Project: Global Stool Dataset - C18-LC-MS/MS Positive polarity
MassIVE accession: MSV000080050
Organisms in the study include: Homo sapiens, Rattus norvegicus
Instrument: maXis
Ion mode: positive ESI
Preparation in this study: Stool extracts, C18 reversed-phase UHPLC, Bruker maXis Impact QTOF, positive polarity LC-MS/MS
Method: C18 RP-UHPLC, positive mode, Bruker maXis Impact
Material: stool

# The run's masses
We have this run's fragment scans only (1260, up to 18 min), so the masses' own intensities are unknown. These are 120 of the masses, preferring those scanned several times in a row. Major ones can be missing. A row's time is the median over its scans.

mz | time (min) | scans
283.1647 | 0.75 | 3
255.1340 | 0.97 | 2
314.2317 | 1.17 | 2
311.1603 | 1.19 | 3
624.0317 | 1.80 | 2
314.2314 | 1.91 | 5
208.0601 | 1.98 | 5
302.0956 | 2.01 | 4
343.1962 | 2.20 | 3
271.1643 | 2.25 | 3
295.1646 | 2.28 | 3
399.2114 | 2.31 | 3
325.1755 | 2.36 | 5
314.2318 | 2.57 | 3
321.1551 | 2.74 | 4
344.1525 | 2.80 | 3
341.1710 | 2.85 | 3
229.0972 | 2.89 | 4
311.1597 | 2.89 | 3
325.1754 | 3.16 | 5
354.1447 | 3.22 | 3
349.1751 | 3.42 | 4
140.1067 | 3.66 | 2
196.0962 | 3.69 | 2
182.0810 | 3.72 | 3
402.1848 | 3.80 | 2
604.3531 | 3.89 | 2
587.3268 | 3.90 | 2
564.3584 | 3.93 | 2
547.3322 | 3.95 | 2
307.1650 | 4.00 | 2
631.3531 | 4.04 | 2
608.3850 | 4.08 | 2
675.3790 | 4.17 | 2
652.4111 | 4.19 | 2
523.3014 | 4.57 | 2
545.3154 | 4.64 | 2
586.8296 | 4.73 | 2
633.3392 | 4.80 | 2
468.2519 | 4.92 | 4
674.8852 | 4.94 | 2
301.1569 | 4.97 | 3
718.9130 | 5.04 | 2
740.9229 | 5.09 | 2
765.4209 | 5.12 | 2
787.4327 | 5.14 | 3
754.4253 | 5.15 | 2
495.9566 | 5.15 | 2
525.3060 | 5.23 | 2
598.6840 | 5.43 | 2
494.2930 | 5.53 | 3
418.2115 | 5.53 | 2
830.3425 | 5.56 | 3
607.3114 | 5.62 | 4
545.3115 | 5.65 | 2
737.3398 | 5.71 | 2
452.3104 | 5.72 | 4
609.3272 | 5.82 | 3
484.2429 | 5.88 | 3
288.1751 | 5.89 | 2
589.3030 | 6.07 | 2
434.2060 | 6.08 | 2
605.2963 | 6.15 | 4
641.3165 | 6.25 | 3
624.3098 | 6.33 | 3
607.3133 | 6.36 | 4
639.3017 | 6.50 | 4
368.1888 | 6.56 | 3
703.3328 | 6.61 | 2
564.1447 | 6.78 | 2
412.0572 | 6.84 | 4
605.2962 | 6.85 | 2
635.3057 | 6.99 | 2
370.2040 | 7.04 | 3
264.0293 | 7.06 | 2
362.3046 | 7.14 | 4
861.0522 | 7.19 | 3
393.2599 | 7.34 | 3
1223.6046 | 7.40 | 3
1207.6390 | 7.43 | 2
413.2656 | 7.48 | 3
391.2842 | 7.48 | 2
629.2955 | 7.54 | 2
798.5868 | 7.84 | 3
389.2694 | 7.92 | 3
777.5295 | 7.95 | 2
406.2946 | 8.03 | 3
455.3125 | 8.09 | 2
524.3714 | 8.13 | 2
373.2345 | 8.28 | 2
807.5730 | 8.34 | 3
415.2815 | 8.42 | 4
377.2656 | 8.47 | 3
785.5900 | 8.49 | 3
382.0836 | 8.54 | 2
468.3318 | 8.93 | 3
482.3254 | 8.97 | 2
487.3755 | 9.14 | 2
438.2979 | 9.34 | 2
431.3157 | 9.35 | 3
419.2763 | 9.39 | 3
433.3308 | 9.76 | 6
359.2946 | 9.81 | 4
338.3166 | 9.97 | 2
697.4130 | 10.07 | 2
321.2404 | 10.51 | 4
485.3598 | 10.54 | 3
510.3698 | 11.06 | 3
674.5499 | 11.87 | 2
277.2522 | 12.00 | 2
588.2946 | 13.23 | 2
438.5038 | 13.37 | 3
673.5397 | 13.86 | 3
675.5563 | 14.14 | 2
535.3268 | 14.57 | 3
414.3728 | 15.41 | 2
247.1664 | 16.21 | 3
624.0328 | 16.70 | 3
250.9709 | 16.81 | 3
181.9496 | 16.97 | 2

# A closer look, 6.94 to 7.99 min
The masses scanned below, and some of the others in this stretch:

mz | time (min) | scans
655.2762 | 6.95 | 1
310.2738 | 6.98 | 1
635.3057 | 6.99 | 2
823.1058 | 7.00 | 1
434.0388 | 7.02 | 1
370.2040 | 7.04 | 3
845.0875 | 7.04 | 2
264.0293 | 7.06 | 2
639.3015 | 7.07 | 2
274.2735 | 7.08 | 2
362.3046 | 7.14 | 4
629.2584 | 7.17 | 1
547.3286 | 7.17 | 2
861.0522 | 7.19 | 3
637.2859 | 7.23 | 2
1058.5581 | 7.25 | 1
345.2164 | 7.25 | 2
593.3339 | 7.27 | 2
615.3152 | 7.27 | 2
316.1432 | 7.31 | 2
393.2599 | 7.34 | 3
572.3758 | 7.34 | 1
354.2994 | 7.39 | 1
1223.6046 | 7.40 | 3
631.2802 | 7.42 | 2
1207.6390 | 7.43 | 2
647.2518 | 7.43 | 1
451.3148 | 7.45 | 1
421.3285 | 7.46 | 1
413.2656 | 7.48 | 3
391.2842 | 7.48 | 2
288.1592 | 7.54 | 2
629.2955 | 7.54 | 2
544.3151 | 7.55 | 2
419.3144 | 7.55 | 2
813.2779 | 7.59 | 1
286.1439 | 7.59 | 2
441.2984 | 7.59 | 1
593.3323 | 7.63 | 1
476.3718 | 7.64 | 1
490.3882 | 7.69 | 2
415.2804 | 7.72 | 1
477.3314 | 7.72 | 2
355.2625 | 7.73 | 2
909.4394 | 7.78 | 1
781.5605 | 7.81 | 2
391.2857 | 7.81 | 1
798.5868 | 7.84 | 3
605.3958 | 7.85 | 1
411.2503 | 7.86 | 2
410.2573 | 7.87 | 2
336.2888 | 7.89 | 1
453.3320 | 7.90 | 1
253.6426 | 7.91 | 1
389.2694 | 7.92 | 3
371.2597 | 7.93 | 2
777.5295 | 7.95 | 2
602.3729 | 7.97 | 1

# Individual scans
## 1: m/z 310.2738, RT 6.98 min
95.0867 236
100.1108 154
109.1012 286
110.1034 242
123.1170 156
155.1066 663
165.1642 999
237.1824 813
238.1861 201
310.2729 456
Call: Ion formula C19H36NO2+; adduct and structure open.

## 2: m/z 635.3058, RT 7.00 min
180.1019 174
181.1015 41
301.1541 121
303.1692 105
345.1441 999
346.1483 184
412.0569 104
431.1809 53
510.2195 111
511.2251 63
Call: C34H43N4O8+; most likely C34H42N4O8 as [M+H]+. No structure assigned. Estimated probability 0.83. Likely class: Tetrapyrroles and derivatives.
Fragment ions: m/z 431.1809 C22H27N2O7+; m/z 345.1441 C18H21N2O5+; m/z 303.1692 C17H23N2O3+; m/z 301.1541 C17H21N2O3+; m/z 181.1015 C14H13+

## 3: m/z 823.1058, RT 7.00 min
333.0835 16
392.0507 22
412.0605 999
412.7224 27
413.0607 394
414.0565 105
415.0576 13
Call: Ion formula C34H25F6N6O8S2+; adduct and structure open. Estimated probability 0.98. Likely class: Azoles.

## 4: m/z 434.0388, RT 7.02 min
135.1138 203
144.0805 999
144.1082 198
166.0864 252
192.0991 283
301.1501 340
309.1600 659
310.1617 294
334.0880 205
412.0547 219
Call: Ion formula C17H12F3N3NaO4S+; adduct and structure open. This ion alone may not settle the call. Much of the strong signal is not assigned to this ion.

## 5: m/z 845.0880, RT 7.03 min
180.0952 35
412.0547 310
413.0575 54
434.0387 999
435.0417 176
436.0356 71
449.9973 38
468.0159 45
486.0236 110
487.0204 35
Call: Ion formula probably C34H24F6N6NaO8S2+. Estimated probability 0.76.

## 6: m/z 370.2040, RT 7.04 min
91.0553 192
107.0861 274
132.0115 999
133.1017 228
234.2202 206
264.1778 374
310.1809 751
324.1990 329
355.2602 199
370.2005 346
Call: Ion formula probably C19H32NO4S+. Estimated probability 0.79.
Fragment ions: m/z 370.2005 C19H32NO4S+ (precursor); m/z 324.1990 C18H30NO2S+ (loss of CH2O2); m/z 264.1778 C16H26NS+ (loss of C3H6O4); m/z 234.2202 C16H28N+ (loss of C3H4O4S); m/z 133.1017 C10H13+; m/z 132.0115 C4H6NO2S+; m/z 107.0861 C8H11+

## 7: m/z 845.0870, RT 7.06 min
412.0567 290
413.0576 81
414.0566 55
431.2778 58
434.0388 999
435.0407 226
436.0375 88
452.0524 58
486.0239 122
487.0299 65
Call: Ion formula probably C34H24F6N6NaO8S2+. Estimated probability 0.76.

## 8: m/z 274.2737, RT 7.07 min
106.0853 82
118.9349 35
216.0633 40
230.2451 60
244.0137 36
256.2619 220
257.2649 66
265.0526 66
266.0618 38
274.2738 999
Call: Ion formula C16H36NO2+; adduct and structure open.

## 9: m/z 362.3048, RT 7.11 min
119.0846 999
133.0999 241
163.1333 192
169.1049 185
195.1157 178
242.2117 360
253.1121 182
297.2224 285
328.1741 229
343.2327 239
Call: Fragments with one fitting formula: 119.0846 C9H11+. Tentative formulas, best first: C23H40NO2+, score 0.19.

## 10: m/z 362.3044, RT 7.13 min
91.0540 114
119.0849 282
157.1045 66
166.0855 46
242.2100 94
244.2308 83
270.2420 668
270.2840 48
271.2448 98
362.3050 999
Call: Ion formula C23H40NO2+; adduct and structure open. Estimated probability 0.94.
Fragment ions: m/z 362.3050 C23H40NO2+ (precursor); m/z 270.2420 C16H32NO2+ (loss of C7H8); m/z 242.2100 C14H28NO2+ (loss of C9H12); m/z 166.0855 C9H12NO2+ (loss of C14H28); m/z 119.0849 C9H11+; m/z 91.0540 C7H7+

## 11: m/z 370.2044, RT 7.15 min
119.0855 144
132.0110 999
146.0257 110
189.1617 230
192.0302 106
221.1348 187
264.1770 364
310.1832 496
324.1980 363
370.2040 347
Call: C19H32NO4S+; most likely C19H31NO4S as [M+H]+. No structure assigned. Estimated probability 0.82.
Fragment ions: m/z 370.2040 C19H32NO4S+ (precursor); m/z 324.1980 C18H30NO2S+ (loss of CH2O2); m/z 310.1832 C17H28NO2S+ (loss of C2H4O2); m/z 264.1770 C16H26NS+ (loss of C3H6O4); m/z 221.1348 C14H21S+ (loss of C5H11NO4); m/z 146.0257 C5H8NO2S+; m/z 132.0110 C4H6NO2S+; m/z 119.0855 C9H11+

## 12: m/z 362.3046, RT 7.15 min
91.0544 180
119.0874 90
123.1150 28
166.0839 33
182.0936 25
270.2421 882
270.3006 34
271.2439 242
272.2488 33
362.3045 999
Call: Ion formula C23H40NO2+; adduct and structure open. This scan alone may not settle the call. Estimated probability 0.95.
Fragment ions: m/z 362.3045 C23H40NO2+ (precursor); m/z 270.2421 C16H32NO2+ (loss of C7H8); m/z 91.0544 C7H7+

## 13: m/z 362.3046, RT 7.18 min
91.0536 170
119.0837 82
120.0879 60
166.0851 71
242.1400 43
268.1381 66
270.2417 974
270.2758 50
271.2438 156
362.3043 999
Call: Ion formula C23H40NO2+; adduct and structure open. Estimated probability 0.93.
Fragment ions: m/z 362.3043 C23H40NO2+ (precursor); m/z 270.2417 C16H32NO2+ (loss of C7H8); m/z 166.0851 C9H12NO2+ (loss of C14H28); m/z 91.0536 C7H7+

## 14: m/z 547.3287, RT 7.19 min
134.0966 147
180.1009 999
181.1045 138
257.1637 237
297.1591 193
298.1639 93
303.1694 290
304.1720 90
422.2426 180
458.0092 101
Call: Ion formula probably C32H43N4O4+. Estimated probability 0.58.
Fragment ions: m/z 422.2426 C25H32N3O3+ (loss of C7H11NO); m/z 303.1694 C17H23N2O3+; m/z 297.1591 C18H21N2O2+; m/z 257.1637 C16H21N2O+; m/z 134.0966 C9H12N+

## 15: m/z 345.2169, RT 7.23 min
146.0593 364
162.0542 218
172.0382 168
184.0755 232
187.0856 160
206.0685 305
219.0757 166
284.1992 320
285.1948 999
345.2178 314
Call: C20H29N2O3+; most likely C20H28N2O3 as [M+H]+. No structure assigned. Estimated probability 0.82.
Fragment ions: m/z 345.2178 C20H29N2O3+ (precursor); m/z 285.1948 C18H25N2O+ (loss of C2H4O2); m/z 284.1992 C19H26NO+ (loss of CH3NO2); m/z 219.0757 C11H11N2O3+ (loss of C9H18); m/z 206.0685 C10H10N2O3+•; m/z 187.0856 C11H11N2O+ (loss of C9H18O2); m/z 184.0755 C12H10NO+ (loss of C8H19NO2); m/z 172.0382 C10H6NO2+ (loss of C10H23NO); m/z 162.0542 C9H8NO2+ (loss of C11H21NO); m/z 146.0593 C9H8NO+ (loss of C11H21NO2)

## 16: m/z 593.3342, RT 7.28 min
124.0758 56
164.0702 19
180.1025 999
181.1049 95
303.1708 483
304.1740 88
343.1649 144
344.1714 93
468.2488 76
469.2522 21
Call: Ion formula C33H45N4O6+; adduct and structure open.

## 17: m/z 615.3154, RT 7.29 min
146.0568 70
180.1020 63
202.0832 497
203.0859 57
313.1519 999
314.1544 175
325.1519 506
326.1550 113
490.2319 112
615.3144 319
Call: Likely Urobilinogen, CCC1=C(C)C(Cc2[nH]c(Cc3[nH]c(CC4NC(=O)C(C)=C4CC)c(C)c3CCC(=O)O)c(CCC(=O)O)c2C)NC1=O (C33H44N4O6, [M+Na]+). Estimated probability 0.72. Likely class: Tetrapyrroles and derivatives.
Structure candidates for C33H44N4O6 [M+Na]+, most likely first: Urobilinogen, CCC1=C(C)C(Cc2[nH]c(Cc3[nH]c(CC4NC(=O)C(C)=C4CC)c(C)c3CCC(=O)O)c(CCC(=O)O)c2C)NC1=O 72%; CCC1=C(C)C(Cc2[nH]c(Cc3[nH]c(CC4NC(=O)C(CC)=C4C)c(C)c3CCC(=O)O)c(CCC(=O)O)c2C)NC1=O 8%; other 20%
Fragment ions: m/z 615.3144 C33H44N4NaO6+ (precursor); m/z 325.1519 C17H22N2NaO3+; m/z 313.1519 C16H22N2NaO3+; m/z 202.0832 C10H13NNaO2+; m/z 146.0568 C7H9NNaO+

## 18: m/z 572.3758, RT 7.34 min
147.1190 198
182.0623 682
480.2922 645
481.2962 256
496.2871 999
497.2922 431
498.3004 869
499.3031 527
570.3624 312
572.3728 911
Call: No confident match or formula.

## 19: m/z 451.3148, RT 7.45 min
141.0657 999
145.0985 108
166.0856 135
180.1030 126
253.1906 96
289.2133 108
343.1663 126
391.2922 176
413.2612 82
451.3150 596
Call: Precursor loses C2H4O2 to 391.2922. Fragments with one fitting formula: 141.0657 C6H9N2O2+.

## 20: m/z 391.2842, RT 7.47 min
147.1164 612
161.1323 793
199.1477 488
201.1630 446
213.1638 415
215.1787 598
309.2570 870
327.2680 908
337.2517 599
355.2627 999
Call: Putatively 12-Ketolithocholic acid (C24H38O4, [M+H]+): CC(CCC(=O)O)C1CCC2C3CCC4CC(O)CCC4(C)C3CC(=O)C12C. Compound class: Lipids and lipid-like molecules / Steroids and steroid derivatives.
Fragment ions: m/z 355.2627 C24H35O2+ (loss of 2 H2O); m/z 337.2517 C24H33O+ (loss of 3 H2O); m/z 327.2680 C23H35O+ (loss of CH2O2 + H2O); m/z 309.2570 C23H33+; m/z 215.1787 C16H23+ (loss of C8H16O4); m/z 213.1638 C16H21+ (loss of C8H18O4); m/z 201.1630 C15H21+ (loss of C9H18O4); m/z 199.1477 C15H19+ (loss of C9H20O4); m/z 161.1323 C12H17+; m/z 147.1164 C11H15+

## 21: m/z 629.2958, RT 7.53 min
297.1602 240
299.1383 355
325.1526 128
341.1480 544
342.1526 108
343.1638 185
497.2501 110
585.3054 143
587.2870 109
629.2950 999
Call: Ion formula probably C35H41N4O7+. Estimated probability 0.81. Likely class: Tetrapyrroles and derivatives.
Fragment ions: m/z 629.2950 C35H41N4O7+ (precursor); m/z 585.3054 C34H41N4O5+ (loss of CO2); m/z 343.1638 C19H23N2O4+; m/z 341.1480 C19H21N2O4+; m/z 325.1526 C19H21N2O3+; m/z 299.1383 C17H19N2O3+; m/z 297.1602 C18H21N2O2+

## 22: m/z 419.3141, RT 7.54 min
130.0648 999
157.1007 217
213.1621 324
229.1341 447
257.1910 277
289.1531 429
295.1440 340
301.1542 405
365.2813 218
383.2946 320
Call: Precursor loses 3 H2O to 365.2813. Fragments with one fitting formula: 157.1007 C12H13+, 130.0648 C9H8N+. Often a marker: 130.0648 (indole methylene); isomers are possible.

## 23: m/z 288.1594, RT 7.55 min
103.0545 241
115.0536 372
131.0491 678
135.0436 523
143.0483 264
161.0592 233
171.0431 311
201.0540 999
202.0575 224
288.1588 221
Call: C17H22NO3+; most likely C17H21NO3 as [M+H]+. No structure assigned. Estimated probability 0.96. Likely class: Benzodioxoles.
Structure candidates for C17H21NO3 [M+H]+, most likely first: 5-(1,3-benzodioxol-5-yl)-1-piperidin-1-ylpent-4-en-1-one, O=C(CCC=Cc1ccc2c(c1)OCO2)N1CCCCC1 (in silico) 15%; other 85%
Fragment ions: m/z 288.1588 C17H22NO3+ (precursor); m/z 201.0540 C12H9O3+ (loss of C5H13N); m/z 171.0431 C11H7O2+ (loss of C6H15NO); m/z 161.0592 C10H9O2+ (loss of C7H13NO); m/z 143.0483 C10H7O+ (loss of C7H15NO2); m/z 135.0436 C8H7O2+ (loss of C9H15NO); m/z 131.0491 C9H7O+ (loss of C8H15NO2); m/z 115.0536 C9H7+ (loss of C8H15NO3); m/z 103.0545 C8H7+ (loss of C9H15NO3)

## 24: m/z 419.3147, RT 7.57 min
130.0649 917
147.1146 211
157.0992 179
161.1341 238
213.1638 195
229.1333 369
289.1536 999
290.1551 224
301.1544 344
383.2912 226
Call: Ion formula probably C26H43O4+. Much of the strong signal is not assigned to this ion.

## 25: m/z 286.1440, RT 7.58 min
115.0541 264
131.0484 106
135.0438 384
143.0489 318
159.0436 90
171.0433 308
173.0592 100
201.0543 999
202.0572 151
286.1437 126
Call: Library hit: Piperine; C17H19NO3; [M+H]+; O=C(C=CC=Cc1ccc2c(c1)OCO2)N1CCCCC1. Compound class: Alkaloids and derivatives.
Fragment ions: m/z 286.1437 C17H20NO3+ (precursor); m/z 201.0543 C12H9O3+ (loss of C5H11N); m/z 173.0592 C11H9O2+ (loss of C6H11NO); m/z 171.0433 C11H7O2+ (loss of C6H13NO); m/z 159.0436 C10H7O2+ (loss of C7H13NO); m/z 143.0489 C10H7O+ (loss of C7H13NO2); m/z 135.0438 C8H7O2+ (loss of C9H13NO); m/z 131.0484 C9H7O+ (loss of C8H13NO2); m/z 115.0541 C9H7+ (loss of C8H13NO3)

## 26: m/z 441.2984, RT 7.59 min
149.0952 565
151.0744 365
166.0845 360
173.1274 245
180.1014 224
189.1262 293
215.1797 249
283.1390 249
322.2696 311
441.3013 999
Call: Ion formula probably C28H41O4+. This spectrum alone may not be enough to confirm it. Much of the strong signal is not assigned to this ion.

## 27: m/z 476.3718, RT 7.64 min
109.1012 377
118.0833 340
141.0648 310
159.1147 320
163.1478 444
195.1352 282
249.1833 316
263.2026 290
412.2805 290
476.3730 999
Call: Ion formula probably C29H50NO4+. This scan alone may not settle the call.

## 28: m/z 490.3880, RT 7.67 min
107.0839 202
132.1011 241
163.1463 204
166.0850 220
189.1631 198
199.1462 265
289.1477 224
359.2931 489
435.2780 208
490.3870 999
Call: Ion formula probably C30H52NO4+.

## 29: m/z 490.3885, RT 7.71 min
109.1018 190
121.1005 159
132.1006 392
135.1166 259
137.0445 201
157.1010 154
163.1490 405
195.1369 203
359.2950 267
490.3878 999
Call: C30H52NO4+; most likely C30H51NO4 as [M+H]+. No structure assigned.

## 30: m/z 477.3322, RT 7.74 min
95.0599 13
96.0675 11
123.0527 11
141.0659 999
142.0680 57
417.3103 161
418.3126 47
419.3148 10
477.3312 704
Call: Ion formula probably C27H45N2O5+. Estimated probability 0.81.
Fragment ions: m/z 477.3312 C27H45N2O5+ (precursor); m/z 417.3103 C25H41N2O3+ (loss of C2H4O2); m/z 141.0659 C6H9N2O2+

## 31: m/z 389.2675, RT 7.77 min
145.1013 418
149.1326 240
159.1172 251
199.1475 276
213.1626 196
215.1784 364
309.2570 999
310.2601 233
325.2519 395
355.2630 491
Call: Level 3: related to the [M+H]+ ion of 12-Ketolithocholic acid, CC(CCC(=O)O)C1CCC2C3CCC4CC(O)CCC4(C)C3CC(=O)C12C, with -H2 (-2.0157 Da). 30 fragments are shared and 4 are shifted. So [M+H]+ of C24H36O4. Most simply two fewer hydrogens (one more ring or double bond), position undetermined. The formula is firmer than the structure.
Fragment ions: m/z 325.2519 C23H33O+ (loss of CH2O2 + H2O); m/z 309.2570 C23H33+ (loss of CH4O4); m/z 215.1784 C16H23+ (loss of C8H14O4); m/z 213.1626 C16H21+ (loss of C8H16O4); m/z 199.1475 C15H19+ (loss of C9H18O4); m/z 159.1172 C12H15+; m/z 149.1326 C11H17+; m/z 145.1013 C11H13+

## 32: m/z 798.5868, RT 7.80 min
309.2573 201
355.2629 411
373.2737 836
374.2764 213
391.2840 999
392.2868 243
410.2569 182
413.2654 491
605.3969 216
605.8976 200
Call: Ion formula C48H80NO8+; adduct and structure open. This ion alone may not settle the call. Estimated probability 0.98.
Fragment ions: m/z 391.2840 C24H39O4+; m/z 373.2737 C24H37O3+; m/z 355.2629 C24H35O2+; m/z 309.2573 C23H33+

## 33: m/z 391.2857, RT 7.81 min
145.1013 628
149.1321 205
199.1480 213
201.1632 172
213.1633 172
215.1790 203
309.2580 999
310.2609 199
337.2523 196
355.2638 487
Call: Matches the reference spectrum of 12-Ketolithocholic acid. Formula C24H38O4, ion [M+H]+, structure CC(CCC(=O)O)C1CCC2C3CCC4CC(O)CCC4(C)C3CC(=O)C12C. Isomers are not excluded.
Fragment ions: m/z 355.2638 C24H35O2+ (loss of 2 H2O); m/z 337.2523 C24H33O+ (loss of 3 H2O); m/z 309.2580 C23H33+; m/z 215.1790 C16H23+ (loss of C8H16O4); m/z 213.1633 C16H21+ (loss of C8H18O4); m/z 201.1632 C15H21+ (loss of C9H18O4); m/z 199.1480 C15H19+ (loss of C9H20O4); m/z 149.1321 C11H17+; m/z 145.1013 C11H13+

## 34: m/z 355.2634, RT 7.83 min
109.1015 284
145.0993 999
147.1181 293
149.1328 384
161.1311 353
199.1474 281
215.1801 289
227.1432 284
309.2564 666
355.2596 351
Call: Ion formula C24H35O2+; adduct and structure open. This scan alone may not settle the call.

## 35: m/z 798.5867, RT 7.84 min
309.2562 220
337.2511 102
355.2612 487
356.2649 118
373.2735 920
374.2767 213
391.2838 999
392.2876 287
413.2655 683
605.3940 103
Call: Ion formula C48H80NO8+; adduct and structure open. This ion alone may not settle the call. Estimated probability 0.97.
Fragment ions: m/z 391.2838 C24H39O4+; m/z 373.2735 C24H37O3+; m/z 355.2612 C24H35O2+; m/z 337.2511 C24H33O+; m/z 309.2562 C23H33+

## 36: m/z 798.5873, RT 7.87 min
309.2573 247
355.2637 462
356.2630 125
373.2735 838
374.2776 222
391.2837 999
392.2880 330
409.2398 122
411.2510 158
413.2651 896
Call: Ion formula probably C48H80NO8+. This ion alone may not settle the call. Estimated probability 0.83.
Fragment ions: m/z 411.2510 C26H35O4+; m/z 409.2398 C29H31NO+•; m/z 391.2837 C24H39O4+; m/z 373.2735 C24H37O3+; m/z 355.2637 C24H35O2+; m/z 309.2573 C23H33+

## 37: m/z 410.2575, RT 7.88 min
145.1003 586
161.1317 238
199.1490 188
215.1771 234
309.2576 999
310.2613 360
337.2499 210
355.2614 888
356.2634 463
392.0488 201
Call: Fragments with one fitting formula: 161.1317 C12H17+, 145.1003 C11H13+.

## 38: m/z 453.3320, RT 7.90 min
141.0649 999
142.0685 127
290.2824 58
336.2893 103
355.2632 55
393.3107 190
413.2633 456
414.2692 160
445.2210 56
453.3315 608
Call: Ion formula probably C25H45N2O5+. Estimated probability 0.53.
Fragment ions: m/z 453.3315 C25H45N2O5+ (precursor); m/z 393.3107 C23H41N2O3+ (loss of C2H4O2); m/z 355.2632 C24H35O2+; m/z 336.2893 C21H38NO2+ (loss of C4H7NO3); m/z 290.2824 C20H36N+ (loss of C5H9NO5); m/z 141.0649 C6H9N2O2+

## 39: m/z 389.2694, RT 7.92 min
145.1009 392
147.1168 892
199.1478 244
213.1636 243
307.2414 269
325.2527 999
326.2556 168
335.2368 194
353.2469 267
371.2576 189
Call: [M+H]+ of C24H36O4; best candidate, uncertain: 3,12-Diketocholanic acid, CC(CCC(=O)O)C1CCC2C3CCC4CC(=O)CCC4(C)C3CC(=O)C12C. Estimated probability 0.69. Likely class: Steroids and steroid derivatives.
Structure candidates for C24H36O4 [M+H]+, most likely first: 3,12-Diketocholanic acid, CC(CCC(=O)O)C1CCC2C3CCC4CC(=O)CCC4(C)C3CC(=O)C12C 69%; 7,12-Dioxo-5beta-cholan-24-oic acid, CC(CCC(=O)O)C1CCC2C3C(=O)CC4CCCCC4(C)C3CC(=O)C12C 3%; other 28%
Fragment ions: m/z 371.2576 C24H35O3+ (loss of H2O); m/z 353.2469 C24H33O2+ (loss of 2 H2O); m/z 335.2368 C24H31O+ (loss of 3 H2O); m/z 325.2527 C23H33O+ (loss of CH2O2 + H2O); m/z 307.2414 C23H31+; m/z 213.1636 C16H21+ (loss of C8H16O4); m/z 199.1478 C15H19+ (loss of C9H18O4); m/z 147.1168 C11H15+; m/z 145.1009 C11H13+

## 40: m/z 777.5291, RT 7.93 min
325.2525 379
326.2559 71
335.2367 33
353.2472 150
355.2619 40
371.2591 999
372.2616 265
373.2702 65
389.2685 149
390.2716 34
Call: Ion formula C48H73O8+; adduct and structure open.

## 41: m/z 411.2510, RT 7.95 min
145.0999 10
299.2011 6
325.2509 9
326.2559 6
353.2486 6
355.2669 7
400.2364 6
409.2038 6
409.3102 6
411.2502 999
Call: Comes out with scan 39, and the two masses fit one molecule, C24H36O4, as [M+H]+ there and [M+Na]+ here. The ion is then C24H36NaO4+.

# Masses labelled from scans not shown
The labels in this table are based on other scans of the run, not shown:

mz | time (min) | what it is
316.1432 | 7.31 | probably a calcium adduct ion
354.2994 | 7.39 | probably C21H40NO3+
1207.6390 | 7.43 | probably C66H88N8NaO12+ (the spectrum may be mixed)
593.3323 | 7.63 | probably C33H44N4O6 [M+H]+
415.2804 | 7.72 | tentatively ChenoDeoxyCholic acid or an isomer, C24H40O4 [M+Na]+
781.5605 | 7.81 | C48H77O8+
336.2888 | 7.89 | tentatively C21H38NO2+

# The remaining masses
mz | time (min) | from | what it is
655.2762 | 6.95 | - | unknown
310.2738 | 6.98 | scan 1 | probably C19H36NO2+
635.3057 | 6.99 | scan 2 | probably C34H42N4O8 [M+H]+
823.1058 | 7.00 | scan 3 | C34H25F6N6O8S2+
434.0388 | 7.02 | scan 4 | probably C17H12F3N3NaO4S+ (the spectrum may be mixed)
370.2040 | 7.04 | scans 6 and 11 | probably C19H31NO4S [M+H]+
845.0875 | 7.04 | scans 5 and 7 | tentatively C34H24F6N6NaO8S2+
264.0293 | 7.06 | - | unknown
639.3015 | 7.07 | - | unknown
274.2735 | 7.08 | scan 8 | probably C16H36NO2+
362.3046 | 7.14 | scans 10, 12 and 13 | C23H40NO2+
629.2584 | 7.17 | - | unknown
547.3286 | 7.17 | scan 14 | tentatively C32H43N4O4+
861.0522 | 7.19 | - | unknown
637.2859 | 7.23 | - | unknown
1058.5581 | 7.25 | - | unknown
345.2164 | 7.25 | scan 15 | probably C20H28N2O3 [M+H]+
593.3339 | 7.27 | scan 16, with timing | probably [M+H]+ of the molecule that gives 615.3152 (likely Urobilinogen)
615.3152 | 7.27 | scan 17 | likely Urobilinogen, C33H44N4O6 [M+Na]+
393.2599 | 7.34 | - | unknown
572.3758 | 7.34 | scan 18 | unknown
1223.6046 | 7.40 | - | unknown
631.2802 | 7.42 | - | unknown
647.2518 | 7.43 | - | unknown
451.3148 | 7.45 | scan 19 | unknown
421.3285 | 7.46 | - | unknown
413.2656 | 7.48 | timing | probably [M+Na]+ of the molecule that gives 391.2842 (putatively 12-Ketolithocholic acid)
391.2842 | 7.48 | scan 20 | putatively 12-Ketolithocholic acid, C24H38O4 [M+H]+
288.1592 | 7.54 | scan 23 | probably C17H21NO3 [M+H]+
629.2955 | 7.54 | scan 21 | tentatively C35H41N4O7+
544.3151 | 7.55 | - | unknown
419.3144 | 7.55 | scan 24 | tentatively C26H43O4+ (the spectrum may be mixed)
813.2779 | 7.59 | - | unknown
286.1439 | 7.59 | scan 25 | putatively Piperine, C17H19NO3 [M+H]+
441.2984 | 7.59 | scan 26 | tentatively C28H41O4+ (the spectrum may be mixed)
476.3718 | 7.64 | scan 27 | tentatively C29H50NO4+
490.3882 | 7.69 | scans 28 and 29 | probably C30H51NO4 [M+H]+
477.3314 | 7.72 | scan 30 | tentatively C27H45N2O5+
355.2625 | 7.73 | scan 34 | probably C24H35O2+
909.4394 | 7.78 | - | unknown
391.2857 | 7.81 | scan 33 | putatively 12-Ketolithocholic acid, C24H38O4 [M+H]+
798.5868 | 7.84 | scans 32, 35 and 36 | probably C48H80NO8+
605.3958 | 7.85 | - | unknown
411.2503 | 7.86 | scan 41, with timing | probably [M+Na]+ of the molecule that gives 389.2694 (tentatively 3,12-Diketocholanic acid)
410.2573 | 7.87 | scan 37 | unknown
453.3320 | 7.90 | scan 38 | tentatively C25H45N2O5+
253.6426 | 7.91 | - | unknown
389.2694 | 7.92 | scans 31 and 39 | tentatively 3,12-Diketocholanic acid, C24H36O4 [M+H]+
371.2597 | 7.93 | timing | probably [M+H-H2O]+ of the molecule that gives 389.2694 (tentatively 3,12-Diketocholanic acid)
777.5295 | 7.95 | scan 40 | probably C48H73O8+
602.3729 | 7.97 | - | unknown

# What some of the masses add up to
- At 7.27 min, 2 masses probably come from one molecule, likely Urobilinogen (C33H44N4O6): 615.3152 [M+Na]+ and 593.3339 [M+H]+.
- At 7.48 min, 2 masses probably come from one molecule, putatively 12-Ketolithocholic acid (C24H38O4): 391.2842 [M+H]+ and 413.2656 [M+Na]+.
- At 7.92 min, 3 masses probably come from one molecule, tentatively 3,12-Diketocholanic acid (C24H36O4): 389.2694 [M+H]+, 411.2503 [M+Na]+ and 371.2597 [M+H-H2O]+.